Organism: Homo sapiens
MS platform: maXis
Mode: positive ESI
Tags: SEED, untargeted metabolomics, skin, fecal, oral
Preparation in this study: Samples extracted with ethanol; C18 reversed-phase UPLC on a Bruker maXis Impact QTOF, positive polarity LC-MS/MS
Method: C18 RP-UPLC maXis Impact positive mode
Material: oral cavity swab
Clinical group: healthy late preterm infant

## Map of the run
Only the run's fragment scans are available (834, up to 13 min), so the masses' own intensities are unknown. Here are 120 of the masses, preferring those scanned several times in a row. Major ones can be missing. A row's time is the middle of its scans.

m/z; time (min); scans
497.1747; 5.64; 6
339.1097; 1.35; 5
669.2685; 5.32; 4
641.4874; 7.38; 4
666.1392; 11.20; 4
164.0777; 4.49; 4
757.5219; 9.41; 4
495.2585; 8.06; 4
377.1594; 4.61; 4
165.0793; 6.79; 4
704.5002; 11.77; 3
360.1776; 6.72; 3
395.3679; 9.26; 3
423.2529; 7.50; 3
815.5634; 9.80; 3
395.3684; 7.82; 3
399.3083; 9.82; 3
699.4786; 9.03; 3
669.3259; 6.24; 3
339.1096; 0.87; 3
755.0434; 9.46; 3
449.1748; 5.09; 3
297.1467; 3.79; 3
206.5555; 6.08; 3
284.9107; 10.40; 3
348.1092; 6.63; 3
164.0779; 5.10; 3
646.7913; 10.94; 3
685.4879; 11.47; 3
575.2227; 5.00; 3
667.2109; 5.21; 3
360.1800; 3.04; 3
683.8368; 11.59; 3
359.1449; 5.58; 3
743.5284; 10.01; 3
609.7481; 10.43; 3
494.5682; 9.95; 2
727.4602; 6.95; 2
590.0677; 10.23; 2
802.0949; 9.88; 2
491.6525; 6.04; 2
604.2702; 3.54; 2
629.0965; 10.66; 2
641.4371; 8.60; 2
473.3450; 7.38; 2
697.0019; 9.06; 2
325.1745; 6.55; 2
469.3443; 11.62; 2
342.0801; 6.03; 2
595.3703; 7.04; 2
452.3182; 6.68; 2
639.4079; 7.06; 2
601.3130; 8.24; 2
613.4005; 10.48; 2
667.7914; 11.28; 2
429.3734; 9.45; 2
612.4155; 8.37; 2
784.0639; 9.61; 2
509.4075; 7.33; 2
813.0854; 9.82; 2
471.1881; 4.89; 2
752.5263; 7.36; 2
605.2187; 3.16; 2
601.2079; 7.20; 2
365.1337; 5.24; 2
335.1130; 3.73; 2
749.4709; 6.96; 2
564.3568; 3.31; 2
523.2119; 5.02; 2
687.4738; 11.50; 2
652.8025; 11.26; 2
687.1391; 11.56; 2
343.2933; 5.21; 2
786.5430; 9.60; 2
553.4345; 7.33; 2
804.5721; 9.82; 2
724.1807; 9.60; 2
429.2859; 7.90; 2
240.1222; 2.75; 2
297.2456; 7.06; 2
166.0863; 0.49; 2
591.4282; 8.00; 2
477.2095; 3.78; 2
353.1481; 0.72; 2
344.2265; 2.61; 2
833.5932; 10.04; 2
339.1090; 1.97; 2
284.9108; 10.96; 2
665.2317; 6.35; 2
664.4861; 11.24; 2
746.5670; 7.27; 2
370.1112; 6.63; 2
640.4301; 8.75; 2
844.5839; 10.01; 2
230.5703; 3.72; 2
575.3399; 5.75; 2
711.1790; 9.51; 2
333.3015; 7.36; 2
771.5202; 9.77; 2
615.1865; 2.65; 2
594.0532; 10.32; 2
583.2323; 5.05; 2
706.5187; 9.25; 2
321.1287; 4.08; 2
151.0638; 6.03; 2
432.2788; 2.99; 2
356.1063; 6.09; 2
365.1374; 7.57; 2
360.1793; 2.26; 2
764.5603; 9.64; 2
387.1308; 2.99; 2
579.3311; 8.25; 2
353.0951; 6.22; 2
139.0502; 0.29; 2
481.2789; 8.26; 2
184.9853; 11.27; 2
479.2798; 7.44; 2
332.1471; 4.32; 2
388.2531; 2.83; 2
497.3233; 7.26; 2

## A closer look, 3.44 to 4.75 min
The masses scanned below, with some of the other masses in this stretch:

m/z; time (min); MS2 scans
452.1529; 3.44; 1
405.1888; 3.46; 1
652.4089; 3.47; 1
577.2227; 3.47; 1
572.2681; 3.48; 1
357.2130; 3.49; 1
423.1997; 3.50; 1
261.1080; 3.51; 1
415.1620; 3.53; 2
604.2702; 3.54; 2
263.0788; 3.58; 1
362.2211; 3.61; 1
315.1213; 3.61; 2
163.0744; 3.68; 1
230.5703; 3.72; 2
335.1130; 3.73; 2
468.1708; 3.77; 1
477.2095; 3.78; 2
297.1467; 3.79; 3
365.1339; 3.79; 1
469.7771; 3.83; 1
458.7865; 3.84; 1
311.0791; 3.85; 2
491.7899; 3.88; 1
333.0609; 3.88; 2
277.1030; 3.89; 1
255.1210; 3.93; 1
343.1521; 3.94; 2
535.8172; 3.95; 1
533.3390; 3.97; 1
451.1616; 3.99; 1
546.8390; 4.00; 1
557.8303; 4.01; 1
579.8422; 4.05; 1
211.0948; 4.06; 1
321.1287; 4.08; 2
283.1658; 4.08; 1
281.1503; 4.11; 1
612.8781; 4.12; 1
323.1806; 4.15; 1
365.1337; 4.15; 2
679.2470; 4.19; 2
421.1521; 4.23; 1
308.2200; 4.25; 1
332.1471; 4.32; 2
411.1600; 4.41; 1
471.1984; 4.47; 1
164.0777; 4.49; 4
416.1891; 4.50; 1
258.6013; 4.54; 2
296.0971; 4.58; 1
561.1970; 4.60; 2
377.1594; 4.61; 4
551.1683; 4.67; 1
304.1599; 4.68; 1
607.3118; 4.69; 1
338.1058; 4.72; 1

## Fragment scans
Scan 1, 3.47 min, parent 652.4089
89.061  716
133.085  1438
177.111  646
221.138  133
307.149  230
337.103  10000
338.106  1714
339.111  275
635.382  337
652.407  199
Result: Ion formula probably C28H62NO15+.

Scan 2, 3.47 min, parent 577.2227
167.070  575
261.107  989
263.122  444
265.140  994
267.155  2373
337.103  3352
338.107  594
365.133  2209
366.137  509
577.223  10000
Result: [M+Na]+ of C27H38O12; a weak lead is Ssioriside, COc1cc(CC(CO)C(COC2OCC(O)C(O)C2O)Cc2cc(OC)c(O)c(OC)c2)cc(OC)c1O or something close to it. This ion alone may not settle the call. Estimated probability 0.51.
Peaks:
  m/z 167.070 C9H11O3+
  m/z 261.107 C13H18NaO4+
  m/z 263.122 C13H20NaO4+
  m/z 337.103 C18H18NaO5+
  m/z 365.133 C20H22NaO5+
  m/z 577.223 precursor

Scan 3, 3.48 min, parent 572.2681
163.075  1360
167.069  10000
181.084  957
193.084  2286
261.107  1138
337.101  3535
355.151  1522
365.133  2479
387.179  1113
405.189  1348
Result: Appears at about the same time as scan 2, and together they fit one molecule, C27H38O12, as [M+Na]+ there and [M+NH4]+ here. So this ion is probably C27H42NO12+.
Peaks:
  m/z 163.075 C10H11O2+
  m/z 167.069 C9H11O3+
  m/z 181.084 C10H13O3+
  m/z 193.084 C11H13O3+
  m/z 405.189 C22H29O7+ (C5H13NO5 lost)

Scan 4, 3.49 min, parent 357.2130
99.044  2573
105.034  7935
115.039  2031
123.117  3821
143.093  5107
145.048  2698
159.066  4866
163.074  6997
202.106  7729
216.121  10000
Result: Ion formula probably C16H29N4O5+. This spectrum alone may not be enough to confirm it. Estimated probability 0.52.
Peaks:
  m/z 99.044 C5H7O2+
  m/z 105.034 C7H5O+
  m/z 115.039 C5H7O3+
  m/z 123.117 C9H15+
  m/z 143.093 C5H11N4O+
  m/z 145.048 C6H9O4+
  m/z 163.074 C10H11O2+ (C6H18N4O3 lost)
  m/z 202.106 C9H16NO4+ (C7H13N3O lost)

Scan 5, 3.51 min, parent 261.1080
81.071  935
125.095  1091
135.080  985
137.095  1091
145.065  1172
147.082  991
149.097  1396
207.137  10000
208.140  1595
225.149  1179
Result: Fragments with one fitting formula: 81.071 C6H9+.

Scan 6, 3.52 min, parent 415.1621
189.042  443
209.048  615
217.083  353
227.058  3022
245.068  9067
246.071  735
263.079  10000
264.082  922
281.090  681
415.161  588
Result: Ion formula probably C19H27O10+. May be an in-source fragment. Much of the strong signal is not assigned to this ion.

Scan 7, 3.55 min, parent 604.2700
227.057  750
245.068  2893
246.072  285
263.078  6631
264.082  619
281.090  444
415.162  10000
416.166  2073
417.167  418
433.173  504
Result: Ion formula probably C30H39N5NaO7+. This ion alone may not settle the call. Estimated probability 0.67.

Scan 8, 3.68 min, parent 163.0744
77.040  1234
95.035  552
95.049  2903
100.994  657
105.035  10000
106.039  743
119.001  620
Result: Composition C10H11O2+; not identified further. This scan alone may not settle the call. Much of the strong signal is not assigned to this ion.

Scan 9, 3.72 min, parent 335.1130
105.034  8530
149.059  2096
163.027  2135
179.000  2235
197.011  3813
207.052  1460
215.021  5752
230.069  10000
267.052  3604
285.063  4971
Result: Reads as metal adduct ion. Estimated probability 0.66.

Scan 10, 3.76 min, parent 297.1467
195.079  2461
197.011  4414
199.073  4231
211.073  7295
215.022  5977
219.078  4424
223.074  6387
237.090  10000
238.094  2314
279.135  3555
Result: Ion C19H21O3+, likely [M+H]+ of C19H20O3; structure open. Estimated probability 0.86.
Peaks:
  m/z 195.079 C14H11O+ (C5H10O2 lost)
  m/z 199.073 C13H11O2+ (C6H10O lost)
  m/z 211.073 C14H11O2+ (C5H10O lost)
  m/z 219.078 C16H11O+
  m/z 223.074 C15H11O2+ (C4H10O lost)
  m/z 237.090 C16H13O2+ (C3H8O lost)
  m/z 279.135 C19H19O2+ (H2O lost)

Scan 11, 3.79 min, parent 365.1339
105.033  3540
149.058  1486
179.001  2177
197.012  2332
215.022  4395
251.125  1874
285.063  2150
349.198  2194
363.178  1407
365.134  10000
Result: Ion formula probably C20H22NaO5+. This ion alone may not settle the call.

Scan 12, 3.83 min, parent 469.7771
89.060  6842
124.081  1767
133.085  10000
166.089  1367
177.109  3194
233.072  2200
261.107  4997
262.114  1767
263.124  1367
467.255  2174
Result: Fragments with one fitting formula: 89.060 C4H9O2+.

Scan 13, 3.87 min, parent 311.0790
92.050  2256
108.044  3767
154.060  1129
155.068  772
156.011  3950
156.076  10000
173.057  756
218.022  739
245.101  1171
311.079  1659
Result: [M+H]+ of C12H14N4O4S; a weak lead is Sulfadimethoxine, COc1cc(NS(=O)(=O)c2ccc(N)cc2)nc(OC)n1 or something close to it. This scan alone may not settle the call. Estimated probability 0.69.
Peaks:
  m/z 92.050 C6H6N+
  m/z 108.044 C6H6NO+
  m/z 154.060 C6H8N3O2+ (C6H7NO2S lost)
  m/z 156.011 C6H6NO2S+ (C6H9N3O2 lost)
  m/z 156.076 C6H10N3O2+ (C6H5NO2S lost)
  m/z 245.101 C12H13N4O2+ (H2O2S lost)
  m/z 311.079 precursor
Structure candidates for C12H14N4O4S [M+H]+, most likely first:
  Sulfadimethoxine, COc1cc(NS(=O)(=O)c2ccc(N)cc2)nc(OC)n1 24%
  Sulfadoxine, COc1ncnc(NS(=O)(=O)c2ccc(N)cc2)c1OC 7%
  sulphamoprine, COc1cc(OC)nc(NS(=O)(=O)c2ccc(N)cc2)n1 3%
  none of these 66%

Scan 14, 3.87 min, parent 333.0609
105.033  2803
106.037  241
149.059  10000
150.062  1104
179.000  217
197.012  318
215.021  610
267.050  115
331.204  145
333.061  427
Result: Appears at about the same time as scan 13, and the two masses fit one molecule, C12H14N4O4S, as [M+H]+ there and [M+Na]+ here. Tentatively Sulfadimethoxine, COc1cc(NS(=O)(=O)c2ccc(N)cc2)nc(OC)n1 (C12H14N4O4S, [M+Na]+). Estimated probability 0.64. Likely class: Benzene and substituted derivatives. This ion alone may not settle the call.
Peaks:
  m/z 105.033 C7H5O+
  m/z 149.059 C9H9O2+ (C3H5N4NaO2S lost)
  m/z 333.061 precursor

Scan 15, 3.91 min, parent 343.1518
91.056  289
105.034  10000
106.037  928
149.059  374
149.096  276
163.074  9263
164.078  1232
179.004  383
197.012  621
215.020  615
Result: Tentatively Di(propylene glycol) dibenzoate, CC(COCC(C)OC(=O)c1ccccc1)OC(=O)c1ccccc1 (C20H22O5, [M+H]+). Estimated probability 0.58.
Peaks:
  m/z 105.034 C7H5O+
  m/z 163.074 C10H11O2+ (C10H12O3 lost)
Structure candidates for C20H22O5 [M+H]+, most likely first:
  Di(propylene glycol) dibenzoate, CC(COCC(C)OC(=O)c1ccccc1)OC(=O)c1ccccc1 58%
  2-(2-benzoyloxypropoxy)propyl benzoate, CC(COC(=O)c1ccccc1)OCC(C)OC(=O)c1ccccc1 11%
  3-(3-benzoyloxypropoxy)propyl benzoate, O=C(OCCCOCCCOC(=O)c1ccccc1)c1ccccc1 10%
  2-(1-benzoyloxypropan-2-yloxy)propyl benzoate, CC(COC(=O)c1ccccc1)OC(C)COC(=O)c1ccccc1 9%
  none of these 12%

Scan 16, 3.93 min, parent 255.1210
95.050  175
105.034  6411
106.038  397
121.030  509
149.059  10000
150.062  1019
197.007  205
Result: [M+H]+ of C13H18O5, probably 2-[2-(2-hydroxyethoxy)ethoxy]ethyl benzoate, O=C(OCCOCCOCCO)c1ccccc1. Estimated probability 0.79.
Peaks:
  m/z 105.034 C7H5O+ benzoyl
  m/z 121.030 C7H5O2+ (C6H14O3 lost)
  m/z 149.059 C9H9O2+ (C4H10O3 lost)
Structure candidates for C13H18O5 [M+H]+, most likely first:
  2-[2-(2-hydroxyethoxy)ethoxy]ethyl benzoate, O=C(OCCOCCOCCO)c1ccccc1 79%
  none of these 21%

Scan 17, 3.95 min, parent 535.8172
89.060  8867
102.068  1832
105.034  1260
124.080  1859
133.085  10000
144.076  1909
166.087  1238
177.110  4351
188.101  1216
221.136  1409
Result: Fragments with one fitting formula: 89.060 C4H9O2+.

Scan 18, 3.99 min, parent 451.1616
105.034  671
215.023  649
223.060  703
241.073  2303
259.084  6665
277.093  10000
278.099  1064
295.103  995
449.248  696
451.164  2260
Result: Candidate ion formulas, none certain: C23H23N4O6+, score 0.25.

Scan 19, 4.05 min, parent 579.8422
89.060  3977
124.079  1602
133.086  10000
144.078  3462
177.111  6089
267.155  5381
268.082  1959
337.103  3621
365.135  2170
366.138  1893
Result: Fragments with one fitting formula: 89.060 C4H9O2+.

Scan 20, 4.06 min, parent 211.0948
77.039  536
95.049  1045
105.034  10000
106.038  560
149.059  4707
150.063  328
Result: [M+H]+ of C11H14O4, probably 2-(2-Hydroxyethoxy)ethyl benzoate, O=C(OCCOCCO)c1ccccc1. Estimated probability 0.75.
Peaks:
  m/z 77.039 C6H5+ phenyl
  m/z 95.049 C6H7O+ (C5H8O3 lost)
  m/z 105.034 C7H5O+ benzoyl
  m/z 149.059 C9H9O2+ (C2H6O2 lost)
Structure candidates for C11H14O4 [M+H]+, most likely first:
  2-(2-Hydroxyethoxy)ethyl benzoate, O=C(OCCOCCO)c1ccccc1 75%
  none of these 25%

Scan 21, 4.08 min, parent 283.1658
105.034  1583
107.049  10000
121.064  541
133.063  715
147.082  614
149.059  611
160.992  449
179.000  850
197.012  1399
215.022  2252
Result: Candidate ion formulas, none certain: C14H23N2O4+, score 0.38.

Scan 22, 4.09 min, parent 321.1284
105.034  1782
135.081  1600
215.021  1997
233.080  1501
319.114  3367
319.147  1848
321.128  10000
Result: Ion formula probably C15H22NaO6+. This scan alone may not settle the call.

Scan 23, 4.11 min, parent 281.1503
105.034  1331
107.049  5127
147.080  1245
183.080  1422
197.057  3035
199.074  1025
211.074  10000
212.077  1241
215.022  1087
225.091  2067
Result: Ion formula probably C19H21O2+. This scan alone may not settle the call. Estimated probability 0.54.
Peaks:
  m/z 105.034 C7H5O+ (C12H16O lost)
  m/z 107.049 C7H7O+ (C12H14O lost)
  m/z 147.080 C10H11O+ (C9H10O lost)
  m/z 183.080 C13H11O+ (C6H10O lost)
  m/z 197.057 C13H9O2+ (C6H12 lost)
  m/z 199.074 C13H11O2+ (C6H10 lost)
  m/z 211.074 C14H11O2+ (C5H10 lost)
  m/z 225.091 C15H13O2+ (C4H8 lost)
Structure candidates for C19H20O2 [M+H]+, most likely first:
  4-O-Methylhonokiol, C=CCc1ccc(O)c(-c2ccc(OC)c(CC=C)c2)c1 9%
  4-(4-methoxy-2-prop-2-enylphenyl)-2-prop-2-enylphenol, C=CCc1cc(-c2ccc(OC)cc2CC=C)ccc1O 3%
  none of these 88%

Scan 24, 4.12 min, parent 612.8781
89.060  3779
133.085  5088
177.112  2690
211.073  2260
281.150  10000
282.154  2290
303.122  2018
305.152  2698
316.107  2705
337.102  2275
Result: Fragments with one fitting formula: 89.060 C4H9O2+.

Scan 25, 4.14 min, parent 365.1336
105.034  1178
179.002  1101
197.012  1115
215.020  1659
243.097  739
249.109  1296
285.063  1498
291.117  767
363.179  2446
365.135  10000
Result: Ion formula probably C20H22NaO5+. This scan alone may not settle the call.

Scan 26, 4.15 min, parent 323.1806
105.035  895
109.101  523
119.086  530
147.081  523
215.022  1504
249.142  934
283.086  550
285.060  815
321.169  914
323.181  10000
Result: Composition C16H28NaO5+; not identified further. This scan alone may not settle the call.

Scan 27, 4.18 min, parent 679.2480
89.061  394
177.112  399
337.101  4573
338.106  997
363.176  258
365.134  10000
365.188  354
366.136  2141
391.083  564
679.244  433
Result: Candidate ion formulas, none certain: C29H43O18+, score 0.27.

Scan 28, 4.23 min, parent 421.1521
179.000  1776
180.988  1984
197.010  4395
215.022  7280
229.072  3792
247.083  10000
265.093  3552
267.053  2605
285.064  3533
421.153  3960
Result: Ion formula probably C19H26NaO9+. This ion alone may not settle the call. Estimated probability 0.52.
Peaks:
  m/z 229.072 C10H13O6+ (C9H13NaO3 lost)
  m/z 247.083 C10H15O7+ (C9H11NaO2 lost)
  m/z 265.093 C10H17O8+ (C9H9NaO lost)

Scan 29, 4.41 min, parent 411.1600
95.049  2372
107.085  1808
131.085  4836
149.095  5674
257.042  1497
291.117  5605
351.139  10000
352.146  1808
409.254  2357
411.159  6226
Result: Ion C18H28NaO9+, likely [M+Na]+ of C18H28O9; structure open. Estimated probability 0.96.
Peaks:
  m/z 95.049 C6H7O+
  m/z 107.085 C8H11+
  m/z 291.117 C14H20NaO5+ (C4H8O4 lost)
  m/z 351.139 C16H24NaO7+ (C2H4O2 lost)
  m/z 411.159 precursor

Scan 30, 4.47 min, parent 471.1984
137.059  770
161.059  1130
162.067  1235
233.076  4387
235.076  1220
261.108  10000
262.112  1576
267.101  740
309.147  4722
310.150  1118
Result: Ion C24H32NaO8+, likely [M+Na]+ of C24H32O8; structure open. This scan alone may not settle the call. Estimated probability 0.76.
Peaks:
  m/z 137.059 C8H9O2+
  m/z 233.076 C11H14NaO4+
  m/z 261.108 C13H18NaO4+

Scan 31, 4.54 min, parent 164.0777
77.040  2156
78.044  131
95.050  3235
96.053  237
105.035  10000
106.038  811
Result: Ion formula probably C10H11O2+. What was isolated is the M+1 isotope of that ion.

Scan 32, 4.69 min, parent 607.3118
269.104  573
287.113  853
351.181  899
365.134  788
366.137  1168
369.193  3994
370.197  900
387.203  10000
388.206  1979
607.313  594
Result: Ion C33H43N4O7+, likely [M+H]+ of C33H42N4O7; structure open. Estimated probability 0.77. Likely class: Tetrapyrroles and derivatives. This scan alone may not settle the call.

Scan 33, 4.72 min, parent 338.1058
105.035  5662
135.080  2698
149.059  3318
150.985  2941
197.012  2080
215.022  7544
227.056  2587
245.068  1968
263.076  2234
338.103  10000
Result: Ion formula probably C18H18NaO5+. What was isolated is the M+1 isotope of that ion.

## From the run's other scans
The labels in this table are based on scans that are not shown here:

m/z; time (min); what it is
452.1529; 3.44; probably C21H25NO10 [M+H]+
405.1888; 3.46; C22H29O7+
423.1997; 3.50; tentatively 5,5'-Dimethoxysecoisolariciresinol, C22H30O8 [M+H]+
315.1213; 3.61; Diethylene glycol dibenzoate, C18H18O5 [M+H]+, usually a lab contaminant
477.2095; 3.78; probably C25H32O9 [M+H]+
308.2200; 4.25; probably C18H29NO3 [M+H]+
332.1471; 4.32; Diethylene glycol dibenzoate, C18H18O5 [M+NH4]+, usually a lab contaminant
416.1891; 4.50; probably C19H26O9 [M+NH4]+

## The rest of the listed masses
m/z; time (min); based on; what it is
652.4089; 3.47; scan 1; tentatively C28H62NO15+
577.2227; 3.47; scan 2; tentatively Ssioriside or an isomer, C27H38O12 [M+Na]+
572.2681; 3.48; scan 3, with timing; probably [M+NH4]+ of the molecule that gives 577.2227 (tentatively Ssioriside or an isomer)
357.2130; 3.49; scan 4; tentatively C16H29N4O5+
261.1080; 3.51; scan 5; unknown
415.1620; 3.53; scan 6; tentatively C19H27O10+ (the spectrum may be mixed)
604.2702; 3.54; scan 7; tentatively C30H39N5NaO7+
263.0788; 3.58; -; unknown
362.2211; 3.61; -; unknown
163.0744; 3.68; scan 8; probably C10H11O2+ (the spectrum may be mixed)
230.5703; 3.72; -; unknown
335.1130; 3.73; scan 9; probably a metal adduct ion
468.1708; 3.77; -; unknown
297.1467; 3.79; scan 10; probably C19H20O3 [M+H]+
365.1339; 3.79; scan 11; tentatively C20H22NaO5+
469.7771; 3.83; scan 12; unknown
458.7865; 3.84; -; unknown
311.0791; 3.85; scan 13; tentatively Sulfadimethoxine or an isomer, C12H14N4O4S [M+H]+, often an added standard
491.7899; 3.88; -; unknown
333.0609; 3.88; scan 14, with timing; probably [M+Na]+ of the molecule that gives 311.0791 (tentatively Sulfadimethoxine or an isomer), often an added standard
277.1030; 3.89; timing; probably [M+Na]+ of the molecule that gives 255.1210 (likely 2-[2-(2-hydroxyethoxy)ethoxy]ethyl benzoate), usually a lab contaminant
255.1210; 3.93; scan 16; likely 2-[2-(2-hydroxyethoxy)ethoxy]ethyl benzoate, C13H18O5 [M+H]+, usually a lab contaminant
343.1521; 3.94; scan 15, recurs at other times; tentatively Di(propylene glycol) dibenzoate, C20H22O5 [M+H]+, usually a lab contaminant (perhaps background, or a peak's tail)
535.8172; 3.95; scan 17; unknown
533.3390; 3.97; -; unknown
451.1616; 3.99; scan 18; unknown
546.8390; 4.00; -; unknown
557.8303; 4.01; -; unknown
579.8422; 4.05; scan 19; unknown
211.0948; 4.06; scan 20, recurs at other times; likely 2-(2-Hydroxyethoxy)ethyl benzoate, C11H14O4 [M+H]+, usually a lab contaminant (perhaps background, or a peak's tail)
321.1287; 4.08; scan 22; tentatively C15H22NaO6+
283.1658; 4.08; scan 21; unknown
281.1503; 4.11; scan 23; tentatively C19H21O2+
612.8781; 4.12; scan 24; unknown
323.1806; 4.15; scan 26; probably C16H28NaO5+
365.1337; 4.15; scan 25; tentatively C20H22NaO5+
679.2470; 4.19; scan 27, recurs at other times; unknown (perhaps background, or a peak's tail)
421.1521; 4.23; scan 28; tentatively C19H26NaO9+
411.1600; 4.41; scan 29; probably C18H28O9 [M+Na]+
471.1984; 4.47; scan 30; probably C24H32O8 [M+Na]+
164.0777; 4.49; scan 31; perhaps an isotope peak of C10H11O2+
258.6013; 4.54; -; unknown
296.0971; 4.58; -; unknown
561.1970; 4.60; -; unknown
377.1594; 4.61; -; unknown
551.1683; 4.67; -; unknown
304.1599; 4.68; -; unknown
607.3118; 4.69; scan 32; probably C33H42N4O7 [M+H]+
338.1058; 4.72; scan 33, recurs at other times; perhaps an isotope peak of C18H18NaO5+ (perhaps background, or a peak's tail)

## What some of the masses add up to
- At 3.47 min, 2 masses probably come from one molecule, tentatively Ssioriside or an isomer (C27H38O12): 577.2227 [M+Na]+ and 572.2681 [M+NH4]+.
- At 3.85 min, 2 masses probably come from one molecule, tentatively Sulfadimethoxine or an isomer (C12H14N4O4S), often an added standard: 311.0791 [M+H]+ and 333.0609 [M+Na]+.
- At 3.93 min, 2 masses probably come from one molecule, likely 2-[2-(2-hydroxyethoxy)ethoxy]ethyl benzoate (C13H18O5), usually a lab contaminant: 255.1210 [M+H]+ and 277.1030 [M+Na]+.